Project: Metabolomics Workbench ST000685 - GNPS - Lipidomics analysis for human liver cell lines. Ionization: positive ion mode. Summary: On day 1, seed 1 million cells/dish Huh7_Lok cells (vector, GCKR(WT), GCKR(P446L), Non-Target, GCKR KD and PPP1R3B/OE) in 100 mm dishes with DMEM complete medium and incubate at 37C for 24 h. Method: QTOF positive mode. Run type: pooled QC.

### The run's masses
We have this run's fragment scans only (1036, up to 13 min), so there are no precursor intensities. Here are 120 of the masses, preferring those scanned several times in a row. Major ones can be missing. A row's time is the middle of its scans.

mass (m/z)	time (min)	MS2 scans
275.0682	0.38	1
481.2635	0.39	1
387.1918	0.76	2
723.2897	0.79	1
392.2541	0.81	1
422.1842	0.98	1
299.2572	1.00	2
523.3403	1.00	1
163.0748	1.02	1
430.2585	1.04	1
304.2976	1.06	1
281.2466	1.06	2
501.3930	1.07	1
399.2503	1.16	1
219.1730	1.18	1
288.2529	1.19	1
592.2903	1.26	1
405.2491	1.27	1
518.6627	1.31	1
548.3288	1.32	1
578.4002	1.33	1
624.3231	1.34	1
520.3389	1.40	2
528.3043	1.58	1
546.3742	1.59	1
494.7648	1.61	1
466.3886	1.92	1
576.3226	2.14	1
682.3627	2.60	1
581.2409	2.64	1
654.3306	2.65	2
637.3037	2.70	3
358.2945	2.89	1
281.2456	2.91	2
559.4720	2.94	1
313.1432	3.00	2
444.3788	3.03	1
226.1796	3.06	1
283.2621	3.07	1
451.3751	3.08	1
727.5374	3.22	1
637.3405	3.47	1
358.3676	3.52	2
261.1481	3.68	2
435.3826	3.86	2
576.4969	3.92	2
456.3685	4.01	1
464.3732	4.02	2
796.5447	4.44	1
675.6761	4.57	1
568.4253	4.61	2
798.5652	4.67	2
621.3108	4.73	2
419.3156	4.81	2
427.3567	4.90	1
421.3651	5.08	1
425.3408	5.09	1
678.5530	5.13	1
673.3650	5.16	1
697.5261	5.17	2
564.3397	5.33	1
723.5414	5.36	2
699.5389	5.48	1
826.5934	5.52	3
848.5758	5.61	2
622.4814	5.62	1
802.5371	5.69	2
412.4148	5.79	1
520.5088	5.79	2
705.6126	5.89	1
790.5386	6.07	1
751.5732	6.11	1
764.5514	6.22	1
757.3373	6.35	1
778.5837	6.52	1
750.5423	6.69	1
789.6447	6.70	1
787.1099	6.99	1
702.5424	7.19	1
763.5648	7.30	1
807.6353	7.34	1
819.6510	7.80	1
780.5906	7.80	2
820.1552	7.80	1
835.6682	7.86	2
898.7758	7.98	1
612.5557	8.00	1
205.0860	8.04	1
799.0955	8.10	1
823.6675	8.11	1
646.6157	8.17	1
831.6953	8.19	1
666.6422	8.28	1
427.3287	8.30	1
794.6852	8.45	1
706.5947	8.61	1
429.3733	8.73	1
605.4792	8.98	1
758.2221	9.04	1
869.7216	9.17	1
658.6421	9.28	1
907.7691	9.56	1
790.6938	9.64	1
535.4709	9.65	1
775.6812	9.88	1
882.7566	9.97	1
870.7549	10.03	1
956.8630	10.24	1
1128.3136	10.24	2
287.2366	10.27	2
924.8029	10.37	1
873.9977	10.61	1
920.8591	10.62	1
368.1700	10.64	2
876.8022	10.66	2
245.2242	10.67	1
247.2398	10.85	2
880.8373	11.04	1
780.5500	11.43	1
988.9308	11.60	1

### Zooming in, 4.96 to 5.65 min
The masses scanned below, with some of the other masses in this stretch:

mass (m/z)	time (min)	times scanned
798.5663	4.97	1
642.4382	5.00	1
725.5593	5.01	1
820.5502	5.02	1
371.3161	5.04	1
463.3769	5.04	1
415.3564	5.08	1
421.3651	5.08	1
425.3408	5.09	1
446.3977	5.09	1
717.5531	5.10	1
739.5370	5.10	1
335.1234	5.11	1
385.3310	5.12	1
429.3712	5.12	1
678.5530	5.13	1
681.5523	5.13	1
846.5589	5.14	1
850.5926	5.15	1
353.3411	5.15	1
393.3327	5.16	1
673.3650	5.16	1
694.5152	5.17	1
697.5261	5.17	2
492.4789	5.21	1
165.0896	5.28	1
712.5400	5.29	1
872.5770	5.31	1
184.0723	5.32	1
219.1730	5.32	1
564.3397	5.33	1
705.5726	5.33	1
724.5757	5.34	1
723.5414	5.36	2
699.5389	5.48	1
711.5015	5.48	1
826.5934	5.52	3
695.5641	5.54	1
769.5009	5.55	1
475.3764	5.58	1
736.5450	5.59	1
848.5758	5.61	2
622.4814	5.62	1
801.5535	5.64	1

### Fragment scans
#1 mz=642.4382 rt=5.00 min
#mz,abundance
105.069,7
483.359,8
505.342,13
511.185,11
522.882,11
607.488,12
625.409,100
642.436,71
Precursor loses NH3 to 625.409. Ranked ion formulas (unconfirmed): C38H60NO7+ 0.51. Under C38H60NO7+: peaks explained: 625.409 C38H57O7+, 483.359 C35H47O+, 105.069 C8H9+. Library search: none.

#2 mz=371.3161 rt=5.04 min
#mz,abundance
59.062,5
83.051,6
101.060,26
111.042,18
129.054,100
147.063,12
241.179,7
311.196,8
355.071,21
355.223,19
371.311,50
[M+H]+ of C22H42O4, probably Di(2-ethylhexyl) adipate, CCCCC(CC)COC(=O)CCCCC(=O)OCC(CC)CCCC. This scan alone may not settle the call.
Candidates for C22H42O4 [M+H]+, with the chance of each: Di(2-ethylhexyl) adipate, CCCCC(CC)COC(=O)CCCCC(=O)OCC(CC)CCCC, p=0.84; Dioctyl adipate, CCCCCCCCOC(=O)CCCCC(=O)OCCCCCCCC, p=0.03; not listed, p=0.13
Fragment ions: 101.060 C5H9O2+; 129.054 C6H9O3+; 241.179 C14H25O3+ (*C(=O)CCCCC(=O)OCC(CC)CCCC); 371.311 C22H43O4+ precursor

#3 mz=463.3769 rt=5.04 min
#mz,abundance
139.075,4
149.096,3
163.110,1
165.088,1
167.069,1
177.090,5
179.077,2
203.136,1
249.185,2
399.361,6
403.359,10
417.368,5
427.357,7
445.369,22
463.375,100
C29H51O4+; most likely C29H50O4 as [M+H]+. No structure assigned.
Candidates for C29H50O4 [M+H]+, with the chance of each: CC1=C(C)C(=O)C2(CCC(C)(O)CCCC(C)CCCC(C)CCCC(C)C)OC2(C)C1=O, p=0.12; Alpha-Tocospiro A, CC(=O)C1(O)C(C)=C(C)C(=O)C12CCC(C)(CCCC(C)CCCC(C)CCCC(C)C)O2, p=0.11; CC1=C(CCC(C)(O)CCCC(C)CCCC(C)CCCC(C)C)C(=O)C2(C)OC2(C)C1=O, p=0.11; CC(=O)C12OC(C)(CCCC(C)CCCC(C)CCCC(C)C)CCC1(O)C(=O)C(C)=C2C, p=0.05; CC1=C2CCC(C)(CCCC(C)CCCC(C)CCCC(C)C)OC23OC3(C)C(C)(O)C1=O, p=0.03; not listed, p=0.58
Fragment ions: 139.075 C8H11O2+; 149.096 C10H13O+; 177.090 C11H13O2+; 249.185 C16H25O2+; 399.361 C28H47O+ (loss of CH2O2 + H2O); 427.357 C29H47O2+ (loss of 2 H2O); 445.369 C29H49O3+ (loss of H2O); 463.375 C29H51O4+ precursor

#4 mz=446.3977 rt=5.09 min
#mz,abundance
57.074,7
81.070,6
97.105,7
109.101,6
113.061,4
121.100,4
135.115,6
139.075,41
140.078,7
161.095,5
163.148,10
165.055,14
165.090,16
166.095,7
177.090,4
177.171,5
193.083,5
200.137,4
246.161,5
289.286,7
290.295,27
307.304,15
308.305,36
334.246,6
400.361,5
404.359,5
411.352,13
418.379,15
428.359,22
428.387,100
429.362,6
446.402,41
Precursor loses H2O to 428.387. Ranked ion formulas (unconfirmed): C29H52NO2+ 0.91. The first would be C29H51NO2 as [M+H]+. Under C29H52NO2+: fragments: 428.387 C29H50NO+, 177.090 C11H13O2+, 165.090 C10H13O2+, 163.148 C12H19+, 161.095 C11H13O+, 139.075 C8H11O2+, 109.101 C8H13+, 81.070 C6H9+. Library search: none.

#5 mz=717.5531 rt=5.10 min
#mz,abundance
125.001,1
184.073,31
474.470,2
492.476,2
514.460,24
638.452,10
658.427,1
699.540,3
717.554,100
Tentative composition C39H78N2O7P+.
Fragment ions: 184.073 C5H15NO4P+; 492.476 C32H62NO2+; 699.540 C39H76N2O6P+ (loss of H2O); 717.554 C39H78N2O7P+ precursor

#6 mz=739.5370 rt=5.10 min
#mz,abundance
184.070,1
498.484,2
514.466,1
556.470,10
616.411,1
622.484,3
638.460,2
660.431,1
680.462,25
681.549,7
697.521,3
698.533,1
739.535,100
Probably SM 34:2;O3, C39H77N2O7P, as [M+Na]+.
Fragment ions: 498.484 C31H64NO3+; 680.462 C36H68NNaO7P+ (loss of C3H9N); 697.521 C37H75N2NaO6P+ (loss of C2H2O); 739.535 C39H77N2NaO7P+ precursor

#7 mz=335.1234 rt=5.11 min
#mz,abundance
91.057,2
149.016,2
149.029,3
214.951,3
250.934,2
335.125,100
Tentative composition C19H20NaO4+. This scan alone may not settle the call.

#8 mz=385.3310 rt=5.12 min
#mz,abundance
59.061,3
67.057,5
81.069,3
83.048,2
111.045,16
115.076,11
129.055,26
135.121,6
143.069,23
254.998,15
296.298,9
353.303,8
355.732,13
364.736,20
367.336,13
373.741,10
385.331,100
Tentative composition C23H45O4+.

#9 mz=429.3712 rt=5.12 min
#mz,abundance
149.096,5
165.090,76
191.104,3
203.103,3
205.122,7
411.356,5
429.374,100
Ranked ion formulas (unconfirmed): C29H49O2+ 0.58; C24H49N2O4+ 0.09. Under C29H49O2+: peaks explained: 205.122 C13H17O2+, 165.090 C10H13O2+, 149.096 C10H13O+. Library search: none.

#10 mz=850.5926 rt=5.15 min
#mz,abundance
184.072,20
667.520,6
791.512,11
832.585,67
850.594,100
Probably PC 40:6;O, C48H84NO9P, as [M+H]+.
Fragment ions: 184.072 C5H15NO4P+; 667.520 C43H72O3P+; 832.585 C48H83NO8P+ (loss of H2O); 850.594 C48H85NO9P+ precursor

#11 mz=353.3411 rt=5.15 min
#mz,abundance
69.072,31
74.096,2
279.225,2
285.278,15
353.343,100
Precursor loses C5H8 to 285.278. By mass alone: 74.096 C4H12N+. No confident formula. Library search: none.

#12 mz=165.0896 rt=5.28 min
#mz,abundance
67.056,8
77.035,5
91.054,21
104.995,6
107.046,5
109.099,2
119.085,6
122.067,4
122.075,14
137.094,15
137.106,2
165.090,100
Precursor loses CO to 137.094. By mass alone: 119.085 C9H11+, 91.054 C7H7+. Commonly read as 91.054 (benzyl or tropylium), though other structures fit. No confident formula. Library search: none.

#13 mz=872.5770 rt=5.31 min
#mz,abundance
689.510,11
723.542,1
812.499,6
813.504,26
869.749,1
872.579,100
Probably PC 40:6;O, C48H84NO9P, as [M+Na]+.
Fragment ions: 813.504 C45H75NaO9P+ (loss of C3H9N); 872.579 C48H84NNaO9P+ precursor

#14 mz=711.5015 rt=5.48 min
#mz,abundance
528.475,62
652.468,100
Ranked ion formulas (unconfirmed): C37H73N2NaO7P+ 0.14. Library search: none.

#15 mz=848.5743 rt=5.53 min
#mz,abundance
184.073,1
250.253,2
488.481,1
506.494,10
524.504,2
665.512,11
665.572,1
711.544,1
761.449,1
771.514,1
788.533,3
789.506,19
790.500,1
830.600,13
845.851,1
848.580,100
Probably PC 38:4;O, C46H84NO9P, as [M+Na]+.
Fragment ions: 250.253 C17H32N+; 506.494 C33H64NO2+; 524.504 C33H66NO3+; 788.533 C44H78NaO8P+•; 789.506 C43H75NaO9P+ (loss of C3H9N); 790.500 C42H74NNaO9P+ (loss of C4H10); 848.580 C46H84NNaO9P+ precursor

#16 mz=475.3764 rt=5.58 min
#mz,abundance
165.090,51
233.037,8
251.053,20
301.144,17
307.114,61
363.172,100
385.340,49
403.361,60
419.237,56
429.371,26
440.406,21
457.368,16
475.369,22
Tentative composition C28H52NaO4+. This ion alone may not settle the call.

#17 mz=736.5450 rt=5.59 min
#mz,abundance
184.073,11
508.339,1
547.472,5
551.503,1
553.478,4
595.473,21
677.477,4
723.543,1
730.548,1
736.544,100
Ranked ion formulas (unconfirmed): C39H79NO9P+ 0.21. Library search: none.

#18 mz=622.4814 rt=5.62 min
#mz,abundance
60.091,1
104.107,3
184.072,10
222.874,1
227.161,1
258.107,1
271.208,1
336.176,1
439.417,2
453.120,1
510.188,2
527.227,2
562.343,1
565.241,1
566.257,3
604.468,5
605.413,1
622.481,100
Precursor loses H2O to 604.468. By mass alone: 104.107 C5H14NO+. Commonly read as 104.107 (choline), though other structures fit. No confident formula. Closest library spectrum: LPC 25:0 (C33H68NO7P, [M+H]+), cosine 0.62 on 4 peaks; too weak to name it.

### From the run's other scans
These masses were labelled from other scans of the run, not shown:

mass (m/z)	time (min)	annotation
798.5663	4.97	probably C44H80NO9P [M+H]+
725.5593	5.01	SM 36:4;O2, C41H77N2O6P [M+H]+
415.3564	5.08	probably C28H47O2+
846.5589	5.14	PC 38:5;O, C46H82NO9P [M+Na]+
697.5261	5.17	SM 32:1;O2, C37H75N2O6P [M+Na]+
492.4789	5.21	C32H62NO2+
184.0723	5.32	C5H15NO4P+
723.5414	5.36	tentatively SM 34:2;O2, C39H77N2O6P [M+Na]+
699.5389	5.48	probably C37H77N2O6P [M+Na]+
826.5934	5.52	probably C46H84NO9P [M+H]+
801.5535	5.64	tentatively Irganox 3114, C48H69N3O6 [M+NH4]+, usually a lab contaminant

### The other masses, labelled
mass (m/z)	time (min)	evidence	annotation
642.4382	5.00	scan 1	unlabelled
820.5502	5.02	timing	probably [M+Na]+ of the molecule that gives 798.5663 (C44H80NO9P)
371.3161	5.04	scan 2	likely Di(2-ethylhexyl) adipate, C22H42O4 [M+H]+, usually a lab contaminant
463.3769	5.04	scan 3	probably C29H50O4 [M+H]+
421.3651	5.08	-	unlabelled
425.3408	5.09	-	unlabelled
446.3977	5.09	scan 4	unlabelled
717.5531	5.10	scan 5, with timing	probably [M+H]+ of the molecule that gives 739.5370 (likely SM 34:2;O3)
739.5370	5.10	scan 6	likely SM 34:2;O3, C39H77N2O7P [M+Na]+
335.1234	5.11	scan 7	tentatively C19H20NaO4+
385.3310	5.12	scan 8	tentatively C23H45O4+
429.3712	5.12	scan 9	unlabelled
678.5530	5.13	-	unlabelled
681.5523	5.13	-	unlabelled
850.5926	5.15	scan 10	likely PC 40:6;O, C48H84NO9P [M+H]+
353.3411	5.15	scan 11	unlabelled
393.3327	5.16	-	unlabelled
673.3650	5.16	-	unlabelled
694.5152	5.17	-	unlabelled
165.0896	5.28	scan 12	unlabelled
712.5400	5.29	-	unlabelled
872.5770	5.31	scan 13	likely PC 40:6;O, C48H84NO9P [M+Na]+
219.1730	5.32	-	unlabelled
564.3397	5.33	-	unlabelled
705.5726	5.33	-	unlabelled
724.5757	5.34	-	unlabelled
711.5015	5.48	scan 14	unlabelled
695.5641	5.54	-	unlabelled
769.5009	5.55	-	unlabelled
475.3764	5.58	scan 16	tentatively C28H52NaO4+
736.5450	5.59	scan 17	unlabelled
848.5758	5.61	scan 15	likely PC 38:4;O, C46H84NO9P [M+Na]+
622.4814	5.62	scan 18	unlabelled

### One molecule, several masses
- At 4.97 min, 2 masses probably come from one molecule, C44H80NO9P: 798.5663 [M+H]+ and 820.5502 [M+Na]+.
- At 5.10 min, 2 masses probably come from one molecule, likely SM 34:2;O3 (C39H77N2O7P): 739.5370 [M+Na]+ and 717.5531 [M+H]+.